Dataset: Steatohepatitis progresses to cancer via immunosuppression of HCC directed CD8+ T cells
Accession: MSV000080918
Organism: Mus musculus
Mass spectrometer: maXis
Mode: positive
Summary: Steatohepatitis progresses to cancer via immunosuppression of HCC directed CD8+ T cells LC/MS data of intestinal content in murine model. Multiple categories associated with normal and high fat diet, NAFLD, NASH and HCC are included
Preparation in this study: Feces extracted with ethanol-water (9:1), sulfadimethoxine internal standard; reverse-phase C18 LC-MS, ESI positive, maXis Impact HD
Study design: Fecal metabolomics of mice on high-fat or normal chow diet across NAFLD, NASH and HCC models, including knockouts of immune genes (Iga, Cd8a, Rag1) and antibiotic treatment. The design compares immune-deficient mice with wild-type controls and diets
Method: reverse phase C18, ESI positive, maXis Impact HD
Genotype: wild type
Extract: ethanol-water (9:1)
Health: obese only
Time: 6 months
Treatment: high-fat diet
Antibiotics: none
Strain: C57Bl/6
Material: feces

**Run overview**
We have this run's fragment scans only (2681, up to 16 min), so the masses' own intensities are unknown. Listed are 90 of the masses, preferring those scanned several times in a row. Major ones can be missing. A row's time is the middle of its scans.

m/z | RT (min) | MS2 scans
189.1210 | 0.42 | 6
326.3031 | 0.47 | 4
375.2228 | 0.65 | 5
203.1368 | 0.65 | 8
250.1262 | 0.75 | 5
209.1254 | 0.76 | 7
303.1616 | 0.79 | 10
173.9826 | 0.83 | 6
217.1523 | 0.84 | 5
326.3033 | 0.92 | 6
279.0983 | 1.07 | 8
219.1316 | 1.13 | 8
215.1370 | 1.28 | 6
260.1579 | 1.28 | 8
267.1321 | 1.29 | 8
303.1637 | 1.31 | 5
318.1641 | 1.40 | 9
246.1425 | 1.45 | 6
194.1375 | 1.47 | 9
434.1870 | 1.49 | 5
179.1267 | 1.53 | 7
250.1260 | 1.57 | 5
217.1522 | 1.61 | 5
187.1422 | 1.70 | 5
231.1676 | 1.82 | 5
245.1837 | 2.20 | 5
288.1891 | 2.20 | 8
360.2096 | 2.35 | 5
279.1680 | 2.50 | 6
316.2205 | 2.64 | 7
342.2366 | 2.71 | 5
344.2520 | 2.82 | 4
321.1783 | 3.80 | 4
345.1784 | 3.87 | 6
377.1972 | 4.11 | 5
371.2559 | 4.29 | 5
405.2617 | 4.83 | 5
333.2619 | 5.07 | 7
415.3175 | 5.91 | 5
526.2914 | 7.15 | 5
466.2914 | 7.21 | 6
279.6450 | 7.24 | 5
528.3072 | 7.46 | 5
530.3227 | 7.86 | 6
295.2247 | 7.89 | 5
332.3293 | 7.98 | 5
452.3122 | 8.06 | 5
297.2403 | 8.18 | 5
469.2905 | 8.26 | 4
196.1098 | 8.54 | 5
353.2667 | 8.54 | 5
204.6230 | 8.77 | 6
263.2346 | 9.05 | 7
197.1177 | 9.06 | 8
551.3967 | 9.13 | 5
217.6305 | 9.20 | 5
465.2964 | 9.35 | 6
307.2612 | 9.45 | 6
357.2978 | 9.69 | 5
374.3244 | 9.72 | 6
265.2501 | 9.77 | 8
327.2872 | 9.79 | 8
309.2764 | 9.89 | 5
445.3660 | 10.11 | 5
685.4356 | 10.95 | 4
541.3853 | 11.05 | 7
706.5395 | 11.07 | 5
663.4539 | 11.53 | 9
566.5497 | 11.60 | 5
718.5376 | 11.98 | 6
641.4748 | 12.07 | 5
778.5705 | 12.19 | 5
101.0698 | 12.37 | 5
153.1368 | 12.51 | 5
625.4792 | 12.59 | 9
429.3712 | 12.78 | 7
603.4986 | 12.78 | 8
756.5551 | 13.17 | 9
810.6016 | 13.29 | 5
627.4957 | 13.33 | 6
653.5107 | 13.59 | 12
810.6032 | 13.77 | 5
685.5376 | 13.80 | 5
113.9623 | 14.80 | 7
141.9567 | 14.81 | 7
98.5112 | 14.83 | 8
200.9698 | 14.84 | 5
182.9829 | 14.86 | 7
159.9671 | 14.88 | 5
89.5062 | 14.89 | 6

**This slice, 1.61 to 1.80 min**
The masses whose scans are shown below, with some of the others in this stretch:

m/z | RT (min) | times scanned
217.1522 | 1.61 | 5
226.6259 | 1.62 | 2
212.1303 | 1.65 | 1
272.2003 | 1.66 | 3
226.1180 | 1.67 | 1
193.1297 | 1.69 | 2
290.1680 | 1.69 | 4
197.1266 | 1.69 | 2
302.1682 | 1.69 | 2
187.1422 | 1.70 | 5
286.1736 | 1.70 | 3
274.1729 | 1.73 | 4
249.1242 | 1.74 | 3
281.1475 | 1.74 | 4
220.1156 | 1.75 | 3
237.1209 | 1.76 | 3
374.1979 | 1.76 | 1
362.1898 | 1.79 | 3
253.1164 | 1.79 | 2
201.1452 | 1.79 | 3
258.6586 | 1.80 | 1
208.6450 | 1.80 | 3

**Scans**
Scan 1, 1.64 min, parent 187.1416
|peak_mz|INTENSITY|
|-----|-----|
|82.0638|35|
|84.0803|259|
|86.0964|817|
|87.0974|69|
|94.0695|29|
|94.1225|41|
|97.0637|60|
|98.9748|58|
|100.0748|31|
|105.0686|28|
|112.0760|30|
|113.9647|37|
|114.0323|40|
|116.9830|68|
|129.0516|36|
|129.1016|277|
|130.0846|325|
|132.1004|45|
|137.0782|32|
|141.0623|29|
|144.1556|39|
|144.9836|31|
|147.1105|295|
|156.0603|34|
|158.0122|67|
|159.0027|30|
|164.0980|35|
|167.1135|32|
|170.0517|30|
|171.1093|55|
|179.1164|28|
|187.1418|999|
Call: Ion formula probably C9H19N2O2+. This scan alone may not settle the call. Confidence 0.89.
Peaks:
- m/z 82.0638 C5H8N+
- m/z 84.0803 C5H10N+
- m/z 86.0964 C5H12N+
- m/z 97.0637 C6H9O+ loss of C3H10N2O
- m/z 129.1016 C6H13N2O+ loss of C3H6O
- m/z 130.0846 C6H12NO2+ loss of C3H7N
- m/z 132.1004 C6H14NO2+ loss of C3H5N
- m/z 147.1105 C6H15N2O2+ loss of C3H4
- m/z 187.1418 precursor

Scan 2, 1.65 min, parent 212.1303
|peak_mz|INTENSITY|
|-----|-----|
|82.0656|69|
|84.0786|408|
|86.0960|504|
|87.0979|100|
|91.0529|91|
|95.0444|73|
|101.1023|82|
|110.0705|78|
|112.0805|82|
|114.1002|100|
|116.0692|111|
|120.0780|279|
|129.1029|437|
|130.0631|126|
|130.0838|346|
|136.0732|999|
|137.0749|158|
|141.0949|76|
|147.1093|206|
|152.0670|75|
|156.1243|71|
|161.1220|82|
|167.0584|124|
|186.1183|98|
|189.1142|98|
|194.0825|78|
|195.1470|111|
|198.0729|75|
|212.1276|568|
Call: Low-mass fragments fit 82.0656 C5H8N+.

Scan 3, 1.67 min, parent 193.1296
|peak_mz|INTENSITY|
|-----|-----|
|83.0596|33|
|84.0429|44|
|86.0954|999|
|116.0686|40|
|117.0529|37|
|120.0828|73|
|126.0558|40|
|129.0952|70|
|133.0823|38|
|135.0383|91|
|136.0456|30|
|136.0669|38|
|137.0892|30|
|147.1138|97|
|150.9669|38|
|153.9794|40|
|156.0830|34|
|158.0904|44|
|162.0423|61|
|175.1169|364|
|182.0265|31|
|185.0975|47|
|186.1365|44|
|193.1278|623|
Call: Neutral losses: H2O to 175.1169. Low-mass fragments fit 86.0954 C5H12N+. Commonly read as 86.0954 (leucine or isoleucine immonium), though other structures fit. Formula candidates: C6H17N4O3+, score 0.46.

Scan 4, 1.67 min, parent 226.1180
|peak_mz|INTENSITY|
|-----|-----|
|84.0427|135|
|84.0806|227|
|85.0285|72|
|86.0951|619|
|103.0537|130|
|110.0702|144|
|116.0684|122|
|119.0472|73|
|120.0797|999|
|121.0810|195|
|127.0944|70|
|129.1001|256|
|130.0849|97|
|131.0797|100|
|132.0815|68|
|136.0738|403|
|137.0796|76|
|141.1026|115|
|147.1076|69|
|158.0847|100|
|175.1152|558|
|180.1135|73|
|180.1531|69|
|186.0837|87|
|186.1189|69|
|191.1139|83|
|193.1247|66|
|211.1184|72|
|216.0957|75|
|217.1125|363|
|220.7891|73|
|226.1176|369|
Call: Low-mass fragments fit 120.0797 C8H10N+, 116.0684 C5H10NO2+, 103.0537 C8H7+, 86.0951 C5H12N+, 85.0285 C4H5O2+, 84.0806 C5H10N+. Commonly read as 120.0797 (phenylalanine immonium), 86.0951 (leucine or isoleucine immonium), 84.0806 (lysine or pipecolate immonium), though other structures fit.

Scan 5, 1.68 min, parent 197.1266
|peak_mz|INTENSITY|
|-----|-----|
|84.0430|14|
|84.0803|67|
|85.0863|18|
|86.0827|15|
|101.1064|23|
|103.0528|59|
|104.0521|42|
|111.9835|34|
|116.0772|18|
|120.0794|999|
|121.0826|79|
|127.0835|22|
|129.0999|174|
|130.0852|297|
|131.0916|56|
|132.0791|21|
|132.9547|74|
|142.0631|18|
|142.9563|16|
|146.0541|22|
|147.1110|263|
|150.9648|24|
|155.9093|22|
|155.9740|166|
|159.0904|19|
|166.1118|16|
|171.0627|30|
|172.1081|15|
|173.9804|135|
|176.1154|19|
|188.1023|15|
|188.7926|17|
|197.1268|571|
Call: Low-mass fragments fit 84.0803 C5H10N+. Formula candidates: C10H17N2O2+, score 0.22.

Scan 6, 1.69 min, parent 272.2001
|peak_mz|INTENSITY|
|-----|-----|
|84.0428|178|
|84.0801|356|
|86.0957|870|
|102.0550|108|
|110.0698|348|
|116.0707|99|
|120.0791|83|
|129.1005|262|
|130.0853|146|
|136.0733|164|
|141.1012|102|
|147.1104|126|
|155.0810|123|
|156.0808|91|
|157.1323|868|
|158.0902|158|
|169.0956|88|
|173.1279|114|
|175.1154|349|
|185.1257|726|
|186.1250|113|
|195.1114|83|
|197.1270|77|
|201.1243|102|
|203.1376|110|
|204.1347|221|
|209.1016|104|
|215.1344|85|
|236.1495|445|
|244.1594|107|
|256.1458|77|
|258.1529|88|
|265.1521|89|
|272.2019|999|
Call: Low-mass fragments fit 86.0957 C5H12N+, 84.0801 C5H10N+. Commonly read as 86.0957 (leucine or isoleucine immonium), 84.0801 (lysine or pipecolate immonium), though other structures fit.

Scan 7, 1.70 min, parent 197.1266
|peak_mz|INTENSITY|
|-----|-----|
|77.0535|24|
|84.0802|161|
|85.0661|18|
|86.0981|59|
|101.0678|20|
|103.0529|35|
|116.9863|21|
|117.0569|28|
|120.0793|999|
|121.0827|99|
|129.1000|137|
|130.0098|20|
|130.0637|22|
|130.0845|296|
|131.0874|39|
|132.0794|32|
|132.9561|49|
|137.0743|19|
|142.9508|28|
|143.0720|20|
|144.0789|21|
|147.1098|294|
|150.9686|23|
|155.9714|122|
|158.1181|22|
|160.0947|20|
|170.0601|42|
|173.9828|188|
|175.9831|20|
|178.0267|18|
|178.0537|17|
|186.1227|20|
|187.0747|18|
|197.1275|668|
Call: Low-mass fragments fit 84.0802 C5H10N+. Commonly read as 84.0802 (lysine or pipecolate immonium), though other structures fit. Formula candidates: C10H17N2O2+, score 0.25.

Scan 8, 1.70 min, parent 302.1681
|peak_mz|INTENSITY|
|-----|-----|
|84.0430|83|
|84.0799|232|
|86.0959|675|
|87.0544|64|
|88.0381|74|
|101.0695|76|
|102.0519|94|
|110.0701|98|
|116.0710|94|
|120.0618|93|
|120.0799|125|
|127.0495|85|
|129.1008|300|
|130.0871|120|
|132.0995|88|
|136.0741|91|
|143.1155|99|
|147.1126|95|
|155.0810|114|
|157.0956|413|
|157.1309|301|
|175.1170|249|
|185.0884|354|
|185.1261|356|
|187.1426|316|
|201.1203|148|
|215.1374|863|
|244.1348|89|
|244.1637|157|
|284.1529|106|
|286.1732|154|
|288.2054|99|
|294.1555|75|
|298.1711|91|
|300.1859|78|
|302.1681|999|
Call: C13H24N3O5+; most likely C13H23N3O5 as [M+H]+. No structure assigned. Confidence 0.86.
Peaks:
- m/z 84.0430 C4H6NO+
- m/z 84.0799 C5H10N+
- m/z 86.0959 C5H12N+
- m/z 87.0544 C3H7N2O+
- m/z 88.0381 C3H6NO2+
- m/z 101.0695 C4H9N2O+
- m/z 110.0701 C5H8N3+
- m/z 116.0710 C5H10NO2+
- m/z 120.0799 C8H10N+
- m/z 127.0495 C5H7N2O2+
- m/z 129.1008 C6H13N2O+
- m/z 132.0995 C6H14NO2+
- m/z 136.0741 C8H10NO+
- m/z 143.1155 C7H15N2O+
- m/z 147.1126 C6H15N2O2+
- m/z 155.0810 C7H11N2O2+
- m/z 157.0956 C7H13N2O2+
- m/z 157.1309 C8H17N2O+
- m/z 185.1261 C9H17N2O2+
- m/z 187.1426 C9H19N2O2+
- m/z 201.1203 C9H17N2O3+
- m/z 215.1374 C10H19N2O3+ loss of C3H5NO2
- m/z 244.1637 C11H22N3O3+ loss of C2H2O2
- m/z 302.1681 precursor

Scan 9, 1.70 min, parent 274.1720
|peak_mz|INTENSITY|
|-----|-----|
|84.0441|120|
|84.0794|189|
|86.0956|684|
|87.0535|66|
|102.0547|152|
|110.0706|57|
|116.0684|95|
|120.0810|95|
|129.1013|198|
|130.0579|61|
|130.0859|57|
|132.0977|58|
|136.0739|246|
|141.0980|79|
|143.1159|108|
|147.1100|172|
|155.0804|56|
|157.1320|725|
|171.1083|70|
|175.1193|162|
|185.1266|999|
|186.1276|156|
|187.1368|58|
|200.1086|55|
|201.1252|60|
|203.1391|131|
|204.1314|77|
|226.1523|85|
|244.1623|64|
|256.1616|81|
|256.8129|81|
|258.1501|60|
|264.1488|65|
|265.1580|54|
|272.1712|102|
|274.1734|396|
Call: C12H24N3O4+; most likely C12H23N3O4 as [M+H]+. No structure assigned. Confidence 0.88.
Peaks:
- m/z 84.0441 C4H6NO+
- m/z 84.0794 C5H10N+
- m/z 86.0956 C5H12N+
- m/z 87.0535 C3H7N2O+
- m/z 102.0547 C4H8NO2+
- m/z 110.0706 C5H8N3+
- m/z 116.0684 C5H10NO2+
- m/z 120.0810 C8H10N+
- m/z 129.1013 C6H13N2O+
- m/z 130.0859 C6H12NO2+
- m/z 136.0739 C8H10NO+
- m/z 143.1159 C7H15N2O+
- m/z 147.1100 C6H15N2O2+
- m/z 155.0804 C7H11N2O2+
- m/z 157.1320 C8H17N2O+
- m/z 185.1266 C9H17N2O2+ loss of C3H7NO2
- m/z 204.1314 C8H18N3O3+ loss of C4H6O
- m/z 226.1523 C11H20N3O2+ loss of CH4O2
- m/z 244.1623 C11H22N3O3+ loss of CH2O
- m/z 256.1616 C12H22N3O3+ loss of H2O

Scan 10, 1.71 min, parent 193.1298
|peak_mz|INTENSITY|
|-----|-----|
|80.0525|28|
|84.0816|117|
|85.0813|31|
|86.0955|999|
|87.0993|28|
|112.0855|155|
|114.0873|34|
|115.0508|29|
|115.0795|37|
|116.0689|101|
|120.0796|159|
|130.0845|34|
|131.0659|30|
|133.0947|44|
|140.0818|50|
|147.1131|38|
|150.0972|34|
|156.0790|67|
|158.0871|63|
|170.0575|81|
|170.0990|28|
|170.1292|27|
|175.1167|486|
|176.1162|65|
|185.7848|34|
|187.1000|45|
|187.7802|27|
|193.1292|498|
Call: Low-mass fragments fit 116.0689 C5H10NO2+, 86.0955 C5H12N+. Commonly read as 86.0955 (leucine or isoleucine immonium), though other structures fit. Formula candidates: C6H17N4O3+, score 0.44.

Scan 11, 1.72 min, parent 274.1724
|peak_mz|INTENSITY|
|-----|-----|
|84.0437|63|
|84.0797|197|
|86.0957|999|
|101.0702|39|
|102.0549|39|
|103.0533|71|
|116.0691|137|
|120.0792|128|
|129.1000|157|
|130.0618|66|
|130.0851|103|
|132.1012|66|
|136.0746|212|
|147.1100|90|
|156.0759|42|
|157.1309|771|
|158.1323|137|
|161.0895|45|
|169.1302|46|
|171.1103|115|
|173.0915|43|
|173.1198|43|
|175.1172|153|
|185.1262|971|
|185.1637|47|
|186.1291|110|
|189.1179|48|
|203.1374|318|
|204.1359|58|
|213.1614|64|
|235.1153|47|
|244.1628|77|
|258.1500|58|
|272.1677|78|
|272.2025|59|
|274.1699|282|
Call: C12H24N3O4+; most likely C12H23N3O4 as [M+H]+. No structure assigned. Confidence 0.89.
Peaks:
- m/z 84.0437 C4H6NO+
- m/z 84.0797 C5H10N+
- m/z 86.0957 C5H12N+
- m/z 103.0533 C8H7+
- m/z 116.0691 C5H10NO2+
- m/z 120.0792 C8H10N+
- m/z 129.1000 C6H13N2O+
- m/z 130.0851 C6H12NO2+
- m/z 132.1012 C6H14NO2+
- m/z 136.0746 C8H10NO+
- m/z 147.1100 C6H15N2O2+
- m/z 156.0759 C6H10N3O2+
- m/z 157.1309 C8H17N2O+
- m/z 161.0895 C6H13N2O3+
- m/z 169.1302 C9H17N2O+
- m/z 171.1103 C8H15N2O2+
- m/z 173.0915 C7H13N2O3+
- m/z 185.1262 C9H17N2O2+ loss of C3H7NO2
- m/z 185.1637 C10H21N2O+ loss of C2H3NO3
- m/z 203.1374 C9H19N2O3+ loss of C3H5NO
- m/z 244.1628 C11H22N3O3+ loss of CH2O

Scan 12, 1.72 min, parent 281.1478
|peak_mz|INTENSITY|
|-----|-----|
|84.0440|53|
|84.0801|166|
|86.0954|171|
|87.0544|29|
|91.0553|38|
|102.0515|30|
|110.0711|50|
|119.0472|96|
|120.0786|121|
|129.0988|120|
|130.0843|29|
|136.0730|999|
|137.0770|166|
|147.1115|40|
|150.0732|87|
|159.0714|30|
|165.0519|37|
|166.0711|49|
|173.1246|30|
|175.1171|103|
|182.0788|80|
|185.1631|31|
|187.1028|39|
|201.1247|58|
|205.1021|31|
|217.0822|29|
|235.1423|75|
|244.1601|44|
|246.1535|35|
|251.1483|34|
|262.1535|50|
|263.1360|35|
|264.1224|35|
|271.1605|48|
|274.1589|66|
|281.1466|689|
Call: [M+H]+ of C14H20N2O4; probably Tyrosyl-Valine, CC(C)C(NC(=O)C(N)Cc1ccc(O)cc1)C(=O)O or a near isomer. Confidence 0.82. Class: Carboxylic acids and derivatives.
Peaks:
- m/z 84.0440 C4H6NO+
- m/z 84.0801 C5H10N+
- m/z 86.0954 C5H12N+
- m/z 119.0472 C8H7O+
- m/z 120.0786 C8H10N+
- m/z 136.0730 C8H10NO+
- m/z 150.0732 C5H12NO4+
- m/z 182.0788 C9H12NO3+ loss of C5H9NO
- m/z 235.1423 C13H19N2O2+ loss of CH2O2
- m/z 281.1466 precursor

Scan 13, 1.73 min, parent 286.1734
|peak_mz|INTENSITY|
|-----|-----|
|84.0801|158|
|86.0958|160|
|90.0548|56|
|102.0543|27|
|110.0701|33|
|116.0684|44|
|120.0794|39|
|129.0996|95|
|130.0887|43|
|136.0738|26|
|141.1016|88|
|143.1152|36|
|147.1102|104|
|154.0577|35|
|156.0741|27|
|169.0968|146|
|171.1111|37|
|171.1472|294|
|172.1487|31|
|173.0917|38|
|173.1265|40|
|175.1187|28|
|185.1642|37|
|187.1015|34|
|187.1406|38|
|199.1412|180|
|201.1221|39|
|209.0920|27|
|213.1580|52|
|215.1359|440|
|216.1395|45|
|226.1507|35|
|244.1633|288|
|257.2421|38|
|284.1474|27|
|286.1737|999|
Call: C13H24N3O4+; most likely C13H23N3O4 as [M+H]+. No structure assigned. Confidence 0.75.
Candidates for C13H23N3O4 [M+H]+, with the chance of each:
- Ala-Pro-Val, CC(N)C(=O)N1CCCC1C(=O)NC(C(=O)O)C(C)C 0.24
- not listed 0.76
Peaks:
- m/z 84.0801 C5H10N+
- m/z 86.0958 C5H12N+
- m/z 90.0548 C3H8NO2+
- m/z 102.0543 C4H8NO2+
- m/z 110.0701 C5H8N3+
- m/z 116.0684 C5H10NO2+
- m/z 120.0794 C8H10N+
- m/z 129.0996 C6H13N2O+
- m/z 136.0738 C8H10NO+
- m/z 141.1016 C7H13N2O+
- m/z 143.1152 C7H15N2O+
- m/z 147.1102 C6H15N2O2+
- m/z 156.0741 C6H10N3O2+
- m/z 169.0968 C8H13N2O2+
- m/z 171.1111 C8H15N2O2+
- m/z 171.1472 C9H19N2O+
- m/z 173.0917 C7H13N2O3+
- m/z 173.1265 C8H17N2O2+
- m/z 185.1642 C10H21N2O+
- m/z 187.1406 C9H19N2O2+ loss of C4H5NO2
- m/z 199.1412 C10H19N2O2+ loss of C3H5NO2
- m/z 201.1221 C9H17N2O3+ loss of C4H7NO
- m/z 209.0920 C10H13N2O3+
- m/z 213.1580 C11H21N2O2+ loss of C2H3NO2
- m/z 215.1359 C10H19N2O3+ loss of C3H5NO
- m/z 226.1507 C11H20N3O2+ loss of C2H4O2
- m/z 244.1633 C11H22N3O3+ loss of C2H2O
- m/z 286.1737 precursor

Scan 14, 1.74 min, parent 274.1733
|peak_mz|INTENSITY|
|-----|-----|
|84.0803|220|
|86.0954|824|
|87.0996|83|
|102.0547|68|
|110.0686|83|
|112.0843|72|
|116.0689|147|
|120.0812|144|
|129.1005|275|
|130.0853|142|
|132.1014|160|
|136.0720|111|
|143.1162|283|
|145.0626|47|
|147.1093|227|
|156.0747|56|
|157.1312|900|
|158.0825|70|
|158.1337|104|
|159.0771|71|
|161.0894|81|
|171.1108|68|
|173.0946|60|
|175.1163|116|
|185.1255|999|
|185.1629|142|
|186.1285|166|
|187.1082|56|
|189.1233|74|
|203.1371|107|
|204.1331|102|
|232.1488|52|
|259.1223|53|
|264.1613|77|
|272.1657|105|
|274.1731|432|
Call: C12H24N3O4+; most likely C12H23N3O4 as [M+H]+. No structure assigned. Confidence 0.89.
Peaks:
- m/z 84.0803 C5H10N+
- m/z 86.0954 C5H12N+
- m/z 102.0547 C4H8NO2+
- m/z 110.0686 C5H8N3+
- m/z 112.0843 C5H10N3+
- m/z 116.0689 C5H10NO2+
- m/z 120.0812 C8H10N+
- m/z 129.1005 C6H13N2O+
- m/z 130.0853 C6H12NO2+
- m/z 132.1014 C6H14NO2+
- m/z 143.1162 C7H15N2O+
- m/z 145.0626 C10H9O+
- m/z 156.0747 C6H10N3O2+
- m/z 157.1312 C8H17N2O+
- m/z 161.0894 C6H13N2O3+
- m/z 171.1108 C8H15N2O2+
- m/z 185.1255 C9H17N2O2+ loss of C3H7NO2
- m/z 185.1629 C10H21N2O+ loss of C2H3NO3
- m/z 189.1233 C8H17N2O3+ loss of C4H7NO
- m/z 203.1371 C9H19N2O3+ loss of C3H5NO
- m/z 204.1331 C8H18N3O3+ loss of C4H6O

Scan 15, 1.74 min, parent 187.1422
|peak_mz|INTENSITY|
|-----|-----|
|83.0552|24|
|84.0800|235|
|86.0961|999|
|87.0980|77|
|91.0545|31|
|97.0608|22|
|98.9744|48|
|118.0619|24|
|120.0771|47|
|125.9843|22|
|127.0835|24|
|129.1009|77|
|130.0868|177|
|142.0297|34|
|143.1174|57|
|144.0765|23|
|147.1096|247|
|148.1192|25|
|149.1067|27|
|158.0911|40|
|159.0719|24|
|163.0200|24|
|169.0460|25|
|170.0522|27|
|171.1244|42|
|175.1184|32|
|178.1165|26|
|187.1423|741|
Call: C9H19N2O2+; most likely C9H18N2O2 as [M+H]+. No structure assigned. This scan alone may not settle the call. Confidence 0.75.
Peaks:
- m/z 84.0800 C5H10N+
- m/z 86.0961 C5H12N+
- m/z 129.1009 C6H13N2O+ loss of C3H6O
- m/z 143.1174 C7H15N2O+ loss of C2H4O
- m/z 187.1423 precursor

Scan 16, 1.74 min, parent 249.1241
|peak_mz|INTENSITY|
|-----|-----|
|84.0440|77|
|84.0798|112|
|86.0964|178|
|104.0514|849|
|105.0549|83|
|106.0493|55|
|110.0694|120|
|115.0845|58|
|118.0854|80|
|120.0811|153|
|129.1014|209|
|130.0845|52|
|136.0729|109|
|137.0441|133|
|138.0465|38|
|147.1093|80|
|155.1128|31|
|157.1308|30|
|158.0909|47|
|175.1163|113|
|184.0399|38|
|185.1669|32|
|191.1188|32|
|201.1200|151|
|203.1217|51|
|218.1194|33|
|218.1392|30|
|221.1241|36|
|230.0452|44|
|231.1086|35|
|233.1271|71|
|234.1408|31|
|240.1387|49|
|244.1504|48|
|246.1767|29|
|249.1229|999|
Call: Tentatively met-val, CSCCC(N)C(=O)NC(C(=O)O)C(C)C or a related isomer (C10H20N2O3S, [M+H]+). Confidence 0.53. Class: Carboxylic acids and derivatives.
Peaks:
- m/z 84.0440 C4H6NO+
- m/z 84.0798 C5H10N+
- m/z 86.0964 C5H12N+
- m/z 104.0514 C4H10NS+
- m/z 106.0493 C3H8NO3+
- m/z 115.0845 C5H11N2O+
- m/z 118.0854 C5H12NO2+
- m/z 120.0811 C8H10N+
- m/z 129.1014 C6H13N2O+
- m/z 130.0845 C6H12NO2+
- m/z 136.0729 C8H10NO+
- m/z 201.1200 C9H17N2O3+ loss of CH4S
- m/z 249.1229 precursor

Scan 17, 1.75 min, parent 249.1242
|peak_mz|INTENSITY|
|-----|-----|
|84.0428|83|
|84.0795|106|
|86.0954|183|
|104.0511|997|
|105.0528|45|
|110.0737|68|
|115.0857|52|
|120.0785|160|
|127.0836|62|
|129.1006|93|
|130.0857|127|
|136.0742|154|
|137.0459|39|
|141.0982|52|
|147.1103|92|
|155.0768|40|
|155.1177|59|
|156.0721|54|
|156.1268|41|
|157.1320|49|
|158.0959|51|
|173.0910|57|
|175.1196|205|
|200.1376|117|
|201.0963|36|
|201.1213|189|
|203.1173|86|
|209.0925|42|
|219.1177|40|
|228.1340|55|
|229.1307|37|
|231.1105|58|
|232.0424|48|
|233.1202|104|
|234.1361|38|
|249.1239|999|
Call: Tentatively met-val, CSCCC(N)C(=O)NC(C(=O)O)C(C)C or a related isomer (C10H20N2O3S, [M+H]+). Confidence 0.53. Class: Carboxylic acids and derivatives.
Peaks:
- m/z 84.0428 C4H6NO+
- m/z 84.0795 C5H10N+
- m/z 86.0954 C5H12N+
- m/z 104.0511 C4H10NS+
- m/z 115.0857 C5H11N2O+
- m/z 120.0785 C8H10N+
- m/z 129.1006 C6H13N2O+
- m/z 130.0857 C6H12NO2+
- m/z 136.0742 C8H10NO+
- m/z 147.1103 C6H15N2O2+
- m/z 155.1177 C8H15N2O+ loss of C2H6O2S
- m/z 157.1320 C8H17N2O+ loss of C2H4O2S
- m/z 173.0910 C7H13N2O3+ loss of C3H8S
- m/z 201.1213 C9H17N2O3+ loss of CH4S
- m/z 203.1173 C9H19N2OS+ loss of CH2O2
- m/z 209.0925 C7H17N2O3S+ loss of C3H4
- m/z 249.1239 precursor

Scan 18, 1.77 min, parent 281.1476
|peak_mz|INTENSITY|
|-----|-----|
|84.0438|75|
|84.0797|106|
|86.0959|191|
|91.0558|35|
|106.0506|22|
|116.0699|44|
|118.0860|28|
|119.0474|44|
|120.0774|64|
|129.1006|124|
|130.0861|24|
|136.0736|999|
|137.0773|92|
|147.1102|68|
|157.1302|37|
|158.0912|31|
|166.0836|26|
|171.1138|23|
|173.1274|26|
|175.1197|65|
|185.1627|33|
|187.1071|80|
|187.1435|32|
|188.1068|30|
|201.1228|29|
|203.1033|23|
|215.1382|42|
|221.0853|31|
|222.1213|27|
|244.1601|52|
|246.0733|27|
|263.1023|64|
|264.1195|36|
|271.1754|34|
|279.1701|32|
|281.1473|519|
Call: [M+H]+ of C14H20N2O4; probably Tyrosyl-Valine, CC(C)C(NC(=O)C(N)Cc1ccc(O)cc1)C(=O)O or a near isomer. Confidence 0.82. Class: Carboxylic acids and derivatives.
Peaks:
- m/z 84.0438 C4H6NO+
- m/z 84.0797 C5H10N+
- m/z 86.0959 C5H12N+
- m/z 116.0699 C5H10NO2+
- m/z 119.0474 C8H7O+
- m/z 129.1006 C6H13N2O+
- m/z 136.0736 C8H10NO+
- m/z 147.1102 C6H15N2O2+
- m/z 175.1197 C11H15N2+
- m/z 187.1071 C8H15N2O3+ loss of C6H6O
- m/z 215.1382 C10H19N2O3+ loss of C4H2O
- m/z 281.1473 precursor

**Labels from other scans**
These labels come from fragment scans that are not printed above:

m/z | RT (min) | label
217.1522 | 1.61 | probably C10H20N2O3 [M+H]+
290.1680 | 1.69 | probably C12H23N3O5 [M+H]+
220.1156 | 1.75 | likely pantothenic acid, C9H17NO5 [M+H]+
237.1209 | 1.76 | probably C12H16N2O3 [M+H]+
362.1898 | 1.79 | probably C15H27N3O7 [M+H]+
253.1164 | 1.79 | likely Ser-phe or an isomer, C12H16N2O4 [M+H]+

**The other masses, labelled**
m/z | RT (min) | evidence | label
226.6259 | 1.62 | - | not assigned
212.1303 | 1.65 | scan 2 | not assigned
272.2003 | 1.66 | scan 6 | not assigned
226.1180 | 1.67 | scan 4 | not assigned
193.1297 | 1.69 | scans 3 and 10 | not assigned
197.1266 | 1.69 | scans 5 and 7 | not assigned
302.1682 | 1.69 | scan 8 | probably C13H23N3O5 [M+H]+
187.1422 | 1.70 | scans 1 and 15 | probably C9H18N2O2 [M+H]+
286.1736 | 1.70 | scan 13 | probably C13H23N3O4 [M+H]+
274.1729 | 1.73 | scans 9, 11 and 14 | probably C12H23N3O4 [M+H]+
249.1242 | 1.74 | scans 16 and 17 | tentatively met-val or an isomer, C10H20N2O3S [M+H]+
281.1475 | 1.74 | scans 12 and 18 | likely Tyrosyl-Valine or an isomer, C14H20N2O4 [M+H]+
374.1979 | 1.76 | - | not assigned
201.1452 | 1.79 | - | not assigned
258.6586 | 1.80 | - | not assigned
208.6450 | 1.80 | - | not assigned